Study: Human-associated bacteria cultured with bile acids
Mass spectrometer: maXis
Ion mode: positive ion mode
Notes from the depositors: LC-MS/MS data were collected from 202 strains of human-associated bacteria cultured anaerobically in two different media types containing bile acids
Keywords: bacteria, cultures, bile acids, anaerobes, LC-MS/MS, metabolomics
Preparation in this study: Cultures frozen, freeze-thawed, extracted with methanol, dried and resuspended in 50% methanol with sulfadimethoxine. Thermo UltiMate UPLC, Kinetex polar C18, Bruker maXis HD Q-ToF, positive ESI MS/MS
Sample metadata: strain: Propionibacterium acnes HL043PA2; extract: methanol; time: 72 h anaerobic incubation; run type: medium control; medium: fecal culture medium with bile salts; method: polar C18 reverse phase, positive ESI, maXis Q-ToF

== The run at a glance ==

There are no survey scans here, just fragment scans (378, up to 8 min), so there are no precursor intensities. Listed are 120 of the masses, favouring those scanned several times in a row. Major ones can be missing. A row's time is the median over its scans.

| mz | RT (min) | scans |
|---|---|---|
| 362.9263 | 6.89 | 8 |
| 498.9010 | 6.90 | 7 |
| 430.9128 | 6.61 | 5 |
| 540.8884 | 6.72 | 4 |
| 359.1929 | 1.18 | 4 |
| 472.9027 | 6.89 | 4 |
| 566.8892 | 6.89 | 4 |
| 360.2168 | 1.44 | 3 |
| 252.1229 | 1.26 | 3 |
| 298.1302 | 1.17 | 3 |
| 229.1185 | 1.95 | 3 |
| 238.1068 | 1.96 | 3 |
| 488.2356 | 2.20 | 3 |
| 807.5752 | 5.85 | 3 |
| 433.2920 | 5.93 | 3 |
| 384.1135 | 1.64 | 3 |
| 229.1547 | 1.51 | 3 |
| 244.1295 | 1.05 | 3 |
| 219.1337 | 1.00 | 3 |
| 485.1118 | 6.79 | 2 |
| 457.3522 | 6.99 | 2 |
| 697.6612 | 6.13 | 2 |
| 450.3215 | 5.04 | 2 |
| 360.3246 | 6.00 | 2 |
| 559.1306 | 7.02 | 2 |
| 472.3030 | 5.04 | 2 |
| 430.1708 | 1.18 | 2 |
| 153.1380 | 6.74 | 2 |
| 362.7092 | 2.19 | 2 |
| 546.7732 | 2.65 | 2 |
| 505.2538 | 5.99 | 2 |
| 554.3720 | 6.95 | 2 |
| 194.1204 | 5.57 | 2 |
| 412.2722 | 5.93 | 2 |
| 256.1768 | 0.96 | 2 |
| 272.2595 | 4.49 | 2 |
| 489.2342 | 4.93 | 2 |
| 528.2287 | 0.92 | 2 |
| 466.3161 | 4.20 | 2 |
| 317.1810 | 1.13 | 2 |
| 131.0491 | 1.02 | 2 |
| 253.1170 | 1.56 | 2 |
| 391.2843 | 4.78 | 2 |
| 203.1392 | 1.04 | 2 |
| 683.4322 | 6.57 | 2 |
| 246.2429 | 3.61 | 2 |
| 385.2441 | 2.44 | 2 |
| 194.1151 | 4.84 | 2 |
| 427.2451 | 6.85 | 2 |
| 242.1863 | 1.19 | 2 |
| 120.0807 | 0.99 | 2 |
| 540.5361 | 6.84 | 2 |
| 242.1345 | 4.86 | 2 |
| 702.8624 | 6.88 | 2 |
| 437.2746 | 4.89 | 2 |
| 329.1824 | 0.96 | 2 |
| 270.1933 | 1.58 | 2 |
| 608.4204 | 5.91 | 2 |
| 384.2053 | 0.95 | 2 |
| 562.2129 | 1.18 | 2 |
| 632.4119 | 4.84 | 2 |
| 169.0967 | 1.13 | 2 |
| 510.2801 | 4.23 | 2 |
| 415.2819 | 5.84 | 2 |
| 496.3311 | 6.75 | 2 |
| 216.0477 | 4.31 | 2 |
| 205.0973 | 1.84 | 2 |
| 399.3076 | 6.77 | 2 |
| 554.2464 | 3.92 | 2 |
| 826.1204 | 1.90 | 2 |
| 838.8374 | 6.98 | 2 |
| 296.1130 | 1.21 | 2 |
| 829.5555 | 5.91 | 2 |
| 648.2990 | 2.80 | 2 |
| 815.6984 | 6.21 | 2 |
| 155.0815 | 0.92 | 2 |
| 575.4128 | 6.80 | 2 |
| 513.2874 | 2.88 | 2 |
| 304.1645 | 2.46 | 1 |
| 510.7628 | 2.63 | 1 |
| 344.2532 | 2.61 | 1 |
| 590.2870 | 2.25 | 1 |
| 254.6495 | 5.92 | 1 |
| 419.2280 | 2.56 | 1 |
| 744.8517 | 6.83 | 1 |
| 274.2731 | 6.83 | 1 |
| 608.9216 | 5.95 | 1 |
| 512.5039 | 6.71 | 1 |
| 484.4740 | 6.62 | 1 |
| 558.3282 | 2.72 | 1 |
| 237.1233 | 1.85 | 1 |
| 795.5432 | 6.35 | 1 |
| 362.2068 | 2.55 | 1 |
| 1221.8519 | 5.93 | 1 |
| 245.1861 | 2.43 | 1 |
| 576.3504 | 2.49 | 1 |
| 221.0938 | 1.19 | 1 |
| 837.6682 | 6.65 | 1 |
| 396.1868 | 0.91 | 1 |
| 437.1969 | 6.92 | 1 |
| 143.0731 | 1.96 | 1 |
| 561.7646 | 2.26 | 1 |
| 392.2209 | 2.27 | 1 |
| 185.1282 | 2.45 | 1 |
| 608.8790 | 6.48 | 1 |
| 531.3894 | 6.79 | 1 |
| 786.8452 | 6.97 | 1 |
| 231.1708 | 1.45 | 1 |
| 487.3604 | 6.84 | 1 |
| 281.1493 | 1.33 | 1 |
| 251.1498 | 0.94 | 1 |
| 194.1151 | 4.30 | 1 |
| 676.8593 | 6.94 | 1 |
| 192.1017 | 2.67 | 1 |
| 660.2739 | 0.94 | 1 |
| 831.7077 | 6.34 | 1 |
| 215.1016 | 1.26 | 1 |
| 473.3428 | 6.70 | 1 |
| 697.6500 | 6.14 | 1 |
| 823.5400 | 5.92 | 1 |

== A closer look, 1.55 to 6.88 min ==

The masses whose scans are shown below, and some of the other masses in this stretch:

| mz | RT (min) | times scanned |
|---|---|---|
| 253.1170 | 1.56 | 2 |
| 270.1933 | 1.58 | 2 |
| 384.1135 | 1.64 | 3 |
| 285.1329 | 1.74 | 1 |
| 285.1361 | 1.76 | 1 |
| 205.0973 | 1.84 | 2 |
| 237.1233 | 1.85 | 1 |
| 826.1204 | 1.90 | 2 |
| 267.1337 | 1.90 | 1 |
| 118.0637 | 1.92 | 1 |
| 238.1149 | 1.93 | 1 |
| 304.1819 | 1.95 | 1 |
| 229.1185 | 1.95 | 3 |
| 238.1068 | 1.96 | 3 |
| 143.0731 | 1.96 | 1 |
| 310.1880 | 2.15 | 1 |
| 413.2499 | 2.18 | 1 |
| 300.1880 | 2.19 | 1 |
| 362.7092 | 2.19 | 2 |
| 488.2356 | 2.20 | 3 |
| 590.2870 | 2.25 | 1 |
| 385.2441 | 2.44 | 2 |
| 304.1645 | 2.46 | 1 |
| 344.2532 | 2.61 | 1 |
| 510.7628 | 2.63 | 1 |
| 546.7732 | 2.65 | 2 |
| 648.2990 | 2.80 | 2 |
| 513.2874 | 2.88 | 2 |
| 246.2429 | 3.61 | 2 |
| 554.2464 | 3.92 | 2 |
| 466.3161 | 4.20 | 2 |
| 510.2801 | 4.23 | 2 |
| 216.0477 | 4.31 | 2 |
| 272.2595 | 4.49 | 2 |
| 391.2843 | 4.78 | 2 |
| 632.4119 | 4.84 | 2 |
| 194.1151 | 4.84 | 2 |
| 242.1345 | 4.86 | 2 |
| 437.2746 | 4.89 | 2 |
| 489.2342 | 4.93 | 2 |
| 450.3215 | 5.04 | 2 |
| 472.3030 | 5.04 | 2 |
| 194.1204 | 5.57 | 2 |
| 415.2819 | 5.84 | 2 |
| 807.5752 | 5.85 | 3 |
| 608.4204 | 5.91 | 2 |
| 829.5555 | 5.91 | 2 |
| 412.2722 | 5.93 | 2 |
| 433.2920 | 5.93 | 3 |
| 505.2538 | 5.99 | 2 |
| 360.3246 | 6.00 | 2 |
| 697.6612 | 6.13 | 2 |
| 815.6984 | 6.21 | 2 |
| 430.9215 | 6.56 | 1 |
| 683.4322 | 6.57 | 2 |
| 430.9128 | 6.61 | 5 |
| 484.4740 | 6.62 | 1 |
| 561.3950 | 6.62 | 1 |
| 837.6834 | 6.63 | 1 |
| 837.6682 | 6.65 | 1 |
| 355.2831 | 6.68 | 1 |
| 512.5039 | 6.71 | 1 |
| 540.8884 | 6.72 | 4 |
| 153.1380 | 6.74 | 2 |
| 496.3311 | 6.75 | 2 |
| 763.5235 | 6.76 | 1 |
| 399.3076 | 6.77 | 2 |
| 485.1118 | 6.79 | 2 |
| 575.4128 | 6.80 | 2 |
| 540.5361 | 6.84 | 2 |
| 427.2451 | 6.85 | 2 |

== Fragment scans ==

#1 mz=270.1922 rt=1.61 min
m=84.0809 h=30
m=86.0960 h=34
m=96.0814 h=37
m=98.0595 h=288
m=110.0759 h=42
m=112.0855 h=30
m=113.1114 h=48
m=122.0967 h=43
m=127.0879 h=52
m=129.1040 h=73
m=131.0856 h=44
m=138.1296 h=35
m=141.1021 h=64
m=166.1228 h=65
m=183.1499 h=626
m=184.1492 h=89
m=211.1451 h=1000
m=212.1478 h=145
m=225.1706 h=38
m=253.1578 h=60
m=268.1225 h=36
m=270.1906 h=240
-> Tentatively cyclo(L-Leu-Arg), CC(C)CC1NC(=O)C(CCCNC(=N)N)NC1=O or a related isomer (C12H23N5O2, [M+H]+). (p = 0.59). Class: Carboxylic acids and derivatives.
Peak assignments: 98.0595 C5H8NO+ | 122.0967 C8H12N+ | 141.1021 C7H13N2O+ | 166.1228 C10H16NO+ | 183.1499 C10H19N2O+ (loss of C2H5N3O) | 211.1451 C11H19N2O2+ (loss of CH5N3) | 270.1906 precursor

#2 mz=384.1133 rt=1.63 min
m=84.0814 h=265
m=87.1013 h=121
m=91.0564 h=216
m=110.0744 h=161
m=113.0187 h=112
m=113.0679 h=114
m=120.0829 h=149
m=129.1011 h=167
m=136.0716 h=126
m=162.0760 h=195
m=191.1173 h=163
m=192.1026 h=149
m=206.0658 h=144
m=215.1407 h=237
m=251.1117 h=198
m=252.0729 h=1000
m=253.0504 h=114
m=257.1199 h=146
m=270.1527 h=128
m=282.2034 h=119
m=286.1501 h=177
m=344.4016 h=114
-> Tentatively S-N6-succinyladenosine, O=C(O)CC(Nc1ncnc2c1ncn2C1OC(CO)C(O)C1O)C(=O)O or a related isomer (C14H17N5O8, [M+H]+). This scan alone may not settle the call. (p = 0.64).
Possible structures for C14H17N5O8 [M+H]+ (probability): S-N6-succinyladenosine, O=C(O)CC(Nc1ncnc2c1ncn2C1OC(CO)C(O)C1O)C(=O)O 0.45 | not listed 0.55
Peak assignments: 84.0814 C5H10N+ | 136.0716 C3H10N3O3+ | 162.0760 C6H12NO4+ | 191.1173 C11H15N2O+ | 192.1026 C11H14NO2+ | 206.0658 C7H12NO6+ | 252.0729 C9H10N5O4+

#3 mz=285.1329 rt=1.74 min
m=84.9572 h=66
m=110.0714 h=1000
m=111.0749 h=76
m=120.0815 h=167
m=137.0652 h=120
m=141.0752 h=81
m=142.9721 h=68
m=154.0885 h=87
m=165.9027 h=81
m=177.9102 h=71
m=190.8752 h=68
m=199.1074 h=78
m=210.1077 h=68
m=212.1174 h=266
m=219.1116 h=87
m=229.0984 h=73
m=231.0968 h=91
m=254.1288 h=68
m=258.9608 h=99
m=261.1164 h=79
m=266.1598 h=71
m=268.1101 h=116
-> Ion formula probably C15H17N4O2+. This scan alone may not settle the call. (p = 0.72).
Possible structures for C15H16N4O2 [M+H]+ (probability): CYCLO(-HIS-PHE), O=C1NC(Cc2cnc[nH]2)C(=O)NC1Cc1ccccc1 0.14 | not listed 0.86
Peak assignments: 110.0714 C5H8N3+ | 120.0815 C8H10N+ | 212.1174 C13H14N3+ (loss of C2H3NO2) | 219.1116 C12H15N2O2+ (loss of C3H2N2) | 229.0984 C13H13N2O2+ (loss of C2H4N2)

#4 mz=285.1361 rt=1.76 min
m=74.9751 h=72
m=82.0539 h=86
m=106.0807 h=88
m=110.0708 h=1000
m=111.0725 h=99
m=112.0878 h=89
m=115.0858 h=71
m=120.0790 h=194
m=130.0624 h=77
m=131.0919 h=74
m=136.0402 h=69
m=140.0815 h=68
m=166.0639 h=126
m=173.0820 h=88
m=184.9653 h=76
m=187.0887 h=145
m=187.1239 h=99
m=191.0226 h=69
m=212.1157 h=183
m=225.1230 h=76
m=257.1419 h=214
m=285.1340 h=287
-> C15H17N4O2+; most likely C15H16N4O2 as [M+H]+. No structure assigned. This scan alone may not settle the call. (p = 0.74).
Possible structures for C15H16N4O2 [M+H]+ (probability): CYCLO(-HIS-PHE), O=C1NC(Cc2cnc[nH]2)C(=O)NC1Cc1ccccc1 0.25 | not listed 0.75
Peak assignments: 110.0708 C5H8N3+ | 112.0878 C5H10N3+ | 115.0858 C5H11N2O+ | 131.0919 C4H11N4O+ | 136.0402 C7H6NO2+ | 140.0815 C6H10N3O+ | 173.0820 C9H9N4+ | 187.1239 C12H15N2+ (loss of C3H2N2O2) | 285.1340 precursor

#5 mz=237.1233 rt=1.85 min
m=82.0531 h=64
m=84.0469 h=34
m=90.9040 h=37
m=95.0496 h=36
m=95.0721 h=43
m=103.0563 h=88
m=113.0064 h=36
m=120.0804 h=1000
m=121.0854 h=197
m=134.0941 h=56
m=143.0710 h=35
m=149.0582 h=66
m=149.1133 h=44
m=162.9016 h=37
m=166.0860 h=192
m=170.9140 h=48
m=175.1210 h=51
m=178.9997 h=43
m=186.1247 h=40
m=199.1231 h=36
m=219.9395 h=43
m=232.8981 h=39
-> C12H17N2O3+; most likely C12H16N2O3 as [M+H]+. No structure assigned. (p = 0.88). Class: Carboxylic acids and derivatives.
Possible structures for C12H16N2O3 [M+H]+ (probability): beta-Ala-Phe, NCCC(=O)NC(Cc1ccccc1)C(=O)O 0.21 | Ala-phe, CC(N)C(=O)NC(Cc1ccccc1)C(=O)O 0.06 | 2-(ethylcarbamoylamino)-3-phenylpropanoic acid, CCNC(=O)NC(Cc1ccccc1)C(=O)O 0.03 | not listed 0.70
Peak assignments: 120.0804 C8H10N+ | 166.0860 C9H12NO2+ (loss of C3H5NO)

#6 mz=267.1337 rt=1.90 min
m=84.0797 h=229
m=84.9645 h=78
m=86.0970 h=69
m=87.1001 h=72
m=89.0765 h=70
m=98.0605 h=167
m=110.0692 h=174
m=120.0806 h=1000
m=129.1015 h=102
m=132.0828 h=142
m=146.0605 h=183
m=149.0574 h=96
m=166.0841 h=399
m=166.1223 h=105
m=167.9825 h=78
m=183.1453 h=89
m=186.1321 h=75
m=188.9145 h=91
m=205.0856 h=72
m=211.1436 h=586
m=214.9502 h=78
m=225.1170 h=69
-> C13H19N2O4+; most likely C13H18N2O4 as [M+H]+. No structure assigned. (p = 0.80). Class: Carboxylic acids and derivatives.
Possible structures for C13H18N2O4 [M+H]+ (probability): H-Thr-Phe-OH, CC(O)C(N)C(=O)NC(Cc1ccccc1)C(=O)O 0.23 | 2-(2-hydroxypropylcarbamoylamino)-3-phenylpropanoic acid, CC(O)CNC(=O)NC(Cc1ccccc1)C(=O)O 0.06 | not listed 0.71
Peak assignments: 86.0970 C5H12N+ | 98.0605 C5H8NO+ | 120.0806 C8H10N+ | 129.1015 C6H13N2O+ | 146.0605 C9H8NO+ | 166.1223 C10H16NO+ | 205.0856 C12H13O3+ (loss of CH6N2O) | 211.1436 C11H19N2O2+ (loss of C2O2)

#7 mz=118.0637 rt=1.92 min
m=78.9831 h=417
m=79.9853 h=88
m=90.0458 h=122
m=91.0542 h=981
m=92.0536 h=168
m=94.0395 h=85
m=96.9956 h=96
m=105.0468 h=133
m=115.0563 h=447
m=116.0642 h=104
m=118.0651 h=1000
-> Low-mass fragments fit 91.0542 C7H7+. Commonly read as 91.0542 (benzyl or tropylium), though other structures fit. No confident formula. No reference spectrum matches.

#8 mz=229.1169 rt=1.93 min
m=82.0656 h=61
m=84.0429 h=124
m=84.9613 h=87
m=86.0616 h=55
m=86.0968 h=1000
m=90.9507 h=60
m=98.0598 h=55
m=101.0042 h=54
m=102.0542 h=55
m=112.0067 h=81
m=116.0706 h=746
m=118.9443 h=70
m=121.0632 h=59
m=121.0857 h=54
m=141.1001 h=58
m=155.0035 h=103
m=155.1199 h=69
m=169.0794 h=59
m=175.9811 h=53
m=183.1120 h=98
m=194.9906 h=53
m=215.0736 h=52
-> Ion formula probably C10H17N2O4+. This scan alone may not settle the call. (p = 0.81).
Peak assignments: 82.0656 C5H8N+ | 86.0968 C5H12N+ | 98.0598 C5H8NO+ | 102.0542 C4H8NO2+ | 116.0706 C5H10NO2+ | 121.0857 C5H13O3+ | 183.1120 C9H15N2O2+ (loss of CH2O2)

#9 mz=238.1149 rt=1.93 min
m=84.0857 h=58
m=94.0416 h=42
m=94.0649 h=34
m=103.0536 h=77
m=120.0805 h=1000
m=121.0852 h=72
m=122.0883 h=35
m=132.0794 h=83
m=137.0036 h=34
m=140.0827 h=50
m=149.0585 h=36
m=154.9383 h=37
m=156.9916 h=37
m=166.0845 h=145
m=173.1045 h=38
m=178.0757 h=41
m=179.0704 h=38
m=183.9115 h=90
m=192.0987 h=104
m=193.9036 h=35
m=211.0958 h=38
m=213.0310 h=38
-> No confident formula. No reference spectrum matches.

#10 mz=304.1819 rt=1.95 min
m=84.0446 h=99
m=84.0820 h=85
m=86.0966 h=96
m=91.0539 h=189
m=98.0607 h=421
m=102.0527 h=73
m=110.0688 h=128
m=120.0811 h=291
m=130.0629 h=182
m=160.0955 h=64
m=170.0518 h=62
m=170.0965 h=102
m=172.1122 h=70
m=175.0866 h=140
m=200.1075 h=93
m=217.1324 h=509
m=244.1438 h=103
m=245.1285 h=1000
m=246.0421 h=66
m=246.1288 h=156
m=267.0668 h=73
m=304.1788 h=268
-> Low-mass fragments fit 172.1122 C12H14N+, 170.0965 C12H12N+, 120.0811 C8H10N+, 98.0607 C5H8NO+, 91.0539 C7H7+, 86.0966 C5H12N+, 84.0446 C4H6NO+. Commonly read as 120.0811 (phenylalanine immonium), 91.0539 (benzyl or tropylium), though other structures fit. No confident formula. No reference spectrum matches.

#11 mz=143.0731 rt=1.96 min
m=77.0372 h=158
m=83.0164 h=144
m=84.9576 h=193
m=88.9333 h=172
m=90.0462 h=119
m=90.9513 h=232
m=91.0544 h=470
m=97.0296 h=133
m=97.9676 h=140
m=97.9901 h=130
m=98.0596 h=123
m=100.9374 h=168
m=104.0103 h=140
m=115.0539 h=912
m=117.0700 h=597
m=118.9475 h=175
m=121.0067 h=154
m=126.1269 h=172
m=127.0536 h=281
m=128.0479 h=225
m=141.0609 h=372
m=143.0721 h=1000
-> Low-mass fragments fit 127.0536 C10H7+, 115.0539 C9H7+. No confident formula. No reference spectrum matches.

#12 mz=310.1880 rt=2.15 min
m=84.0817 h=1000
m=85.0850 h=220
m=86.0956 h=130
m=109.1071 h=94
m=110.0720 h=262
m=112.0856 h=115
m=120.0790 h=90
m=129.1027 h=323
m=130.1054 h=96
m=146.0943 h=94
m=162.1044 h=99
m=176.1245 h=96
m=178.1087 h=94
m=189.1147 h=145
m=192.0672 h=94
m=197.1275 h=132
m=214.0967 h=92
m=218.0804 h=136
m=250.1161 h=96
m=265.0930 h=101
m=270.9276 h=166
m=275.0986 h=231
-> Low-mass fragments fit 129.1027 C6H13N2O+, 86.0956 C5H12N+. No confident formula. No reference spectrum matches.

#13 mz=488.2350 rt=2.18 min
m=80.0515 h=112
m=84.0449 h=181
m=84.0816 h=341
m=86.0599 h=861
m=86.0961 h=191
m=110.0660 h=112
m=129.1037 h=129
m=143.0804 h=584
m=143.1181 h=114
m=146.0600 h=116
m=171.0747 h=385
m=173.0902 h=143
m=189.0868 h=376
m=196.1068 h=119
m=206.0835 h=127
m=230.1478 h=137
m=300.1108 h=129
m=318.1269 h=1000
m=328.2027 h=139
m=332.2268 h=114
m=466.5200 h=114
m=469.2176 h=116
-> Ion formula probably C20H34N5O9+. (p = 0.59).
Possible structures for C20H33N5O9 [M+H]+ (probability): CC(C)CC(NC(=O)CN)C(=O)N1CC(O)CC1C(=O)NCC(=O)NC(CCC(=O)O)C(=O)O 0.39 | not listed 0.61
Peak assignments: 84.0449 C4H6NO+ | 84.0816 C5H10N+ | 86.0599 C4H8NO+ | 86.0961 C5H12N+ | 143.1181 C7H15N2O+ | 146.0600 C9H8NO+ | 171.0747 C5H9N5O2+• | 189.0868 C7H13N2O4+ | 206.0835 C14H10N2+• | 318.1269 C7H20N5O9+ | 328.2027 C19H26N3O2+ | 469.2176 C20H31N5O8+•

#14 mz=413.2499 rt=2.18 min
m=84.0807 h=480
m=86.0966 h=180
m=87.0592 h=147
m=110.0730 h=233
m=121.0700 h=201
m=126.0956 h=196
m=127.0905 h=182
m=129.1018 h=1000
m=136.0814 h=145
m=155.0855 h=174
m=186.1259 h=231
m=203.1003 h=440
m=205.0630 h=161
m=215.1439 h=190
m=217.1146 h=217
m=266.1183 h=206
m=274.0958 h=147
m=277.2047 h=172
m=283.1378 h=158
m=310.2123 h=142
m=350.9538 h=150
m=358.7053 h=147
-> Low-mass fragments fit 155.0855 C12H11+, 86.0966 C5H12N+, 84.0807 C5H10N+. Commonly read as 86.0966 (leucine or isoleucine immonium), 84.0807 (lysine or pipecolate immonium), though other structures fit. No confident formula. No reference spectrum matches.

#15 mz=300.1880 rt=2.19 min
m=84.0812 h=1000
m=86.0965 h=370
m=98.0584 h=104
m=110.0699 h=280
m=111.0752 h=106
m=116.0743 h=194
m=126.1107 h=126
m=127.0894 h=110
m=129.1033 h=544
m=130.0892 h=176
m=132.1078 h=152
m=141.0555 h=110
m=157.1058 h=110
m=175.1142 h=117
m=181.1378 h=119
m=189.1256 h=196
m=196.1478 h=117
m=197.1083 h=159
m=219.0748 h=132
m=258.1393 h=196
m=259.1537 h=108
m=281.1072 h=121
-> Low-mass fragments fit 86.0965 C5H12N+, 84.0812 C5H10N+. Commonly read as 86.0965 (leucine or isoleucine immonium), 84.0812 (lysine or pipecolate immonium), though other structures fit. No confident formula. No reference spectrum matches.

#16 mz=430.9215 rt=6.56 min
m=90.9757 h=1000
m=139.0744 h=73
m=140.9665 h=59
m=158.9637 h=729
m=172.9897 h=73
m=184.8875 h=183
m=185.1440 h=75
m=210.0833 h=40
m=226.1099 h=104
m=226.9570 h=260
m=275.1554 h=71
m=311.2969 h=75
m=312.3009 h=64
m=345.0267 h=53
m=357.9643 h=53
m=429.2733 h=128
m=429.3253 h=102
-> Reads as inorganic or metal-containing ion. This scan alone may not settle the call. (p = 0.74)

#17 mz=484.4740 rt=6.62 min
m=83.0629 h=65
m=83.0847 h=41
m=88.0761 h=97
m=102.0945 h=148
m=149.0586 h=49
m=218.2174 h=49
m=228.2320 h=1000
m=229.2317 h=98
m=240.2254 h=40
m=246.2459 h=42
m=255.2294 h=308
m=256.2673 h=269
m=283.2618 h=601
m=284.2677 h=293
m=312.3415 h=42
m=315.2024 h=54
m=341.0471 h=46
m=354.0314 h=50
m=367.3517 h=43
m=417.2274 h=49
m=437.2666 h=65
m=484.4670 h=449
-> Ion formula C30H62NO3+; adduct and structure open. This scan alone may not settle the call. (p = 0.93).
Peak assignments: 83.0847 C6H11+ | 88.0761 C4H10NO+ | 228.2320 C14H30NO+ | 283.2618 C18H35O2+ | 484.4670 precursor

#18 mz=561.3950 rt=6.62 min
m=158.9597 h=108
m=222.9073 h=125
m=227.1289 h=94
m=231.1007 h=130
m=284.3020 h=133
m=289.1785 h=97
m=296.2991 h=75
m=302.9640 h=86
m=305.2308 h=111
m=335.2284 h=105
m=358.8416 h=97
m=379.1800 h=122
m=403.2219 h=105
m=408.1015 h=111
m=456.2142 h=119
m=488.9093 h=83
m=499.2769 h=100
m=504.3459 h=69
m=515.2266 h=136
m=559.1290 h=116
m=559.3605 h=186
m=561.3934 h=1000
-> Ion formula probably C28H58NaO9+. This scan alone may not settle the call.

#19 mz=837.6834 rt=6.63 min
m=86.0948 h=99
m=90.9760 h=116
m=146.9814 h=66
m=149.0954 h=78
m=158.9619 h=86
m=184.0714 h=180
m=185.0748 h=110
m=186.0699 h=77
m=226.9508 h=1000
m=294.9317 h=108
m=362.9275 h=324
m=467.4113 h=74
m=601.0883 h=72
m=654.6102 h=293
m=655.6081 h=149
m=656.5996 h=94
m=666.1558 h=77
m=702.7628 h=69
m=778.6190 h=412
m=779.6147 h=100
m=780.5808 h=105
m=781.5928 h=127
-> Ion formula probably C47H95N2NaO6P+.

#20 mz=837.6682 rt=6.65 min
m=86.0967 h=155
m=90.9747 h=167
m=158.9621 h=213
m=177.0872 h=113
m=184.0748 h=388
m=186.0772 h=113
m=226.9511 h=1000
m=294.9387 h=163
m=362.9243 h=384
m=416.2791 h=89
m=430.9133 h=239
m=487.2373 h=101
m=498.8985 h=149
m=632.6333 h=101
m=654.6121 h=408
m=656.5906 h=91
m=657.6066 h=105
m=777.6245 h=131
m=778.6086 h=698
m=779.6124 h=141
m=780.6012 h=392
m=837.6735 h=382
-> Mass differences fit C6H12O6 to 657.6066. Low-mass fragments fit 86.0967 C5H12N+. No confident formula. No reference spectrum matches.

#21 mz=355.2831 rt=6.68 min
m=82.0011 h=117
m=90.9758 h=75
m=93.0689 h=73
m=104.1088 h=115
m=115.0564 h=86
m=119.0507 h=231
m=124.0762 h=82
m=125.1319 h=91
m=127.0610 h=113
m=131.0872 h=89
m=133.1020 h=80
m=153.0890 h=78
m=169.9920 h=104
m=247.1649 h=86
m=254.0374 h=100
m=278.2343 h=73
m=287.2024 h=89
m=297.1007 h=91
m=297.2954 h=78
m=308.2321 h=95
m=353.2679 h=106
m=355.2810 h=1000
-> Low-mass fragments fit 133.1020 C10H13+, 125.1319 C9H17+, 124.0762 C7H10NO+. No confident formula. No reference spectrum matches.

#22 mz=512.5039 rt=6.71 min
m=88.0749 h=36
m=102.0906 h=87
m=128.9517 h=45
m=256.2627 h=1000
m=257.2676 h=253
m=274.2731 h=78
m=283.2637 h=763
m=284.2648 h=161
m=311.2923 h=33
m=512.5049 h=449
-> Ion formula C32H66NO3+; adduct and structure open. This scan alone may not settle the call. (p = 0.94).
Peak assignments: 102.0906 C5H12NO+ | 256.2627 C16H34NO+ | 274.2731 C16H36NO2+ | 283.2637 C18H35O2+ | 512.5049 precursor

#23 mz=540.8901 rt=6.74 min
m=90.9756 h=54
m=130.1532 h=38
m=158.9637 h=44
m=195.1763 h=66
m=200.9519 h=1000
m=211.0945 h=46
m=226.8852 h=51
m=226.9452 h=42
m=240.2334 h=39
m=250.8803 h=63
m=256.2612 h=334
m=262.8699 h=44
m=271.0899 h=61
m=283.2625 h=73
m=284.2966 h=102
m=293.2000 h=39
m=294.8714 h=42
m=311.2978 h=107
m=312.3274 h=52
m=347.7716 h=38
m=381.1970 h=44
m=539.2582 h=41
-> Reads as inorganic or metal-containing ion. (p = 0.80)

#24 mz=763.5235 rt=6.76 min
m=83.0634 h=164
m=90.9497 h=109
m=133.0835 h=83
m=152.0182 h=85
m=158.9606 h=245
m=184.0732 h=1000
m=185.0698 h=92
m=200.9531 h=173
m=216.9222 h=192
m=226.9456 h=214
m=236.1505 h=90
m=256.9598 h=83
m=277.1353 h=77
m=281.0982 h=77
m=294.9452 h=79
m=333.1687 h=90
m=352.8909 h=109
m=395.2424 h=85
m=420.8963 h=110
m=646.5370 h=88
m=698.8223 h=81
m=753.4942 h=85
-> Ion formula probably C39H76N2O10P+. (p = 0.64).
Peak assignments: 152.0182 C3H6NO6+ | 184.0732 C5H15NO4P+ | 185.0698 C11H9N2O+ | 226.9456 C3H2NO9P+• | 236.1505 C10H22NO5+ | 395.2424 C22H35O6+

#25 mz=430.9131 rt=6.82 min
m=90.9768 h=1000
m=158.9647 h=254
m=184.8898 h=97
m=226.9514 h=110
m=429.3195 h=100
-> Reads as salt cluster ion. (p = 0.84)

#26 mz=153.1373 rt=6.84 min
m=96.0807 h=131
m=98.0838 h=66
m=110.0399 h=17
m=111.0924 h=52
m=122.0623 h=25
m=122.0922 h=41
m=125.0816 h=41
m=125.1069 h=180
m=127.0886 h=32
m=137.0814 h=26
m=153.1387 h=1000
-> Mass differences fit C2H4 to 125.1069. Low-mass fragments fit 125.1069 C7H13N2+, 111.0924 C6H11N2+, 96.0807 C6H10N+. No confident formula. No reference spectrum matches.

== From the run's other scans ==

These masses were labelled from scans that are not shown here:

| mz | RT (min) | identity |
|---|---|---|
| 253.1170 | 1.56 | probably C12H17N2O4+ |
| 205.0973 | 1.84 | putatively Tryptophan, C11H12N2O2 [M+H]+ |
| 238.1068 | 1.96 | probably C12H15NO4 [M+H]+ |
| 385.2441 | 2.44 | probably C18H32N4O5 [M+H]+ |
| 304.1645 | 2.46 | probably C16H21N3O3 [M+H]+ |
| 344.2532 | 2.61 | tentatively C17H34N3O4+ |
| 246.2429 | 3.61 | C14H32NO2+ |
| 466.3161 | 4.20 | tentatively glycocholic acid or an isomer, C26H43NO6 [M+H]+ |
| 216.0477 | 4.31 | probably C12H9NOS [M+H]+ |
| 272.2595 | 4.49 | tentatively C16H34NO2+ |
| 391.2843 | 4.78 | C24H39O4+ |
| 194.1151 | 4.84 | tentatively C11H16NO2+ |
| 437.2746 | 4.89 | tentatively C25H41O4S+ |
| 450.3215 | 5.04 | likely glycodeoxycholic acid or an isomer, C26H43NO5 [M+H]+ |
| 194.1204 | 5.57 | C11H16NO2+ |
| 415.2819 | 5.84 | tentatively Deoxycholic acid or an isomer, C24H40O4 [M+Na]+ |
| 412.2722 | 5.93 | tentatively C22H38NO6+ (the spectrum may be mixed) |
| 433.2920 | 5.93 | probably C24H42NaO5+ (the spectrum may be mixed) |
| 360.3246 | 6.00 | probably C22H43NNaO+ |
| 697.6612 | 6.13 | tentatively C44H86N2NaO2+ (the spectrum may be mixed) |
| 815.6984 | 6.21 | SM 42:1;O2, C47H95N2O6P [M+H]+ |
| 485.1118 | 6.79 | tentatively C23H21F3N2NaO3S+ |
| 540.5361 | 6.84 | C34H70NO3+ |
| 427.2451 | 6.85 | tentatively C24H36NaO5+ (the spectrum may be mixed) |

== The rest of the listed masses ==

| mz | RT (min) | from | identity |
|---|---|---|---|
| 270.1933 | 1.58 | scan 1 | tentatively cyclo(L-Leu-Arg) or an isomer, C12H23N5O2 [M+H]+ |
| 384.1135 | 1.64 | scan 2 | tentatively S-N6-succinyladenosine or an isomer, C14H17N5O8 [M+H]+ |
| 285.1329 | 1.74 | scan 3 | tentatively C15H17N4O2+ |
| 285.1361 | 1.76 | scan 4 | probably C15H16N4O2 [M+H]+ |
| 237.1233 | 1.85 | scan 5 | probably C12H16N2O3 [M+H]+ |
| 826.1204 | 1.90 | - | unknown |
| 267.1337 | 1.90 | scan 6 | probably C13H18N2O4 [M+H]+ |
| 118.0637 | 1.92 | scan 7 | unknown |
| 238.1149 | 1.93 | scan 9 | unknown |
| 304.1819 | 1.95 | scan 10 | unknown |
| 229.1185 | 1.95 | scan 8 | tentatively C10H17N2O4+ |
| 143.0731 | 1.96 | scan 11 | unknown |
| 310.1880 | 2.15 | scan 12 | unknown |
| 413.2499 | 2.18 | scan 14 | unknown |
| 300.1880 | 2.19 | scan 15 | unknown |
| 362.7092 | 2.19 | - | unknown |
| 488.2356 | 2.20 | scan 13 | tentatively C20H34N5O9+ |
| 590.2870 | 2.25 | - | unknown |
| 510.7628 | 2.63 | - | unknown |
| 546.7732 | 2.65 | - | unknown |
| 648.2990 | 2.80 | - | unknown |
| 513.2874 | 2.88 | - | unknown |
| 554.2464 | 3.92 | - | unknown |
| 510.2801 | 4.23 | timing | probably [M+2Na-H]+ of the molecule that gives 466.3161 (tentatively glycocholic acid or an isomer) |
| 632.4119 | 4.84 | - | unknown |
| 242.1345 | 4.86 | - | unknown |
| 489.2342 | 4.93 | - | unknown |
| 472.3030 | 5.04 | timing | probably [M+Na]+ of the molecule that gives 450.3215 (likely glycodeoxycholic acid or an isomer) |
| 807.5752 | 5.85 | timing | probably [2M+Na]+ of the molecule that gives 415.2819 (tentatively Deoxycholic acid or an isomer) |
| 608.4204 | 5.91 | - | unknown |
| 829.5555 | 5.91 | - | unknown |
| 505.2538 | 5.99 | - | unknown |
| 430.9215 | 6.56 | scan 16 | probably an inorganic or metal-containing ion |
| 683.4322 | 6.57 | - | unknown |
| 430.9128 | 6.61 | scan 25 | probably a salt cluster ion |
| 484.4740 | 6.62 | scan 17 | probably C30H62NO3+ |
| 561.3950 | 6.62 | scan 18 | tentatively C28H58NaO9+ |
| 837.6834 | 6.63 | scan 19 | tentatively C47H95N2NaO6P+ |
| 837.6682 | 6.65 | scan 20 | unknown |
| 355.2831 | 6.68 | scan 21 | unknown |
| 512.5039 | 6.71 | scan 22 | probably C32H66NO3+ |
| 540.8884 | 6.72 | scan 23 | probably an inorganic or metal-containing ion |
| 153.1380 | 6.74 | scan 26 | unknown |
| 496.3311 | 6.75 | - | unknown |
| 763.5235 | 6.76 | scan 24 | tentatively C39H76N2O10P+ |
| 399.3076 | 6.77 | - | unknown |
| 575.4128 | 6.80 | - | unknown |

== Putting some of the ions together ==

- At 4.20 min, 2 masses probably come from one molecule, tentatively glycocholic acid or an isomer (C26H43NO6): 466.3161 [M+H]+ and 510.2801 [M+2Na-H]+.
- At 5.04 min, 2 masses probably come from one molecule, likely glycodeoxycholic acid or an isomer (C26H43NO5): 450.3215 [M+H]+ and 472.3030 [M+Na]+.
- At 5.84 min, 2 masses probably come from one molecule, tentatively Deoxycholic acid or an isomer (C24H40O4): 415.2819 [M+Na]+ and 807.5752 [2M+Na]+.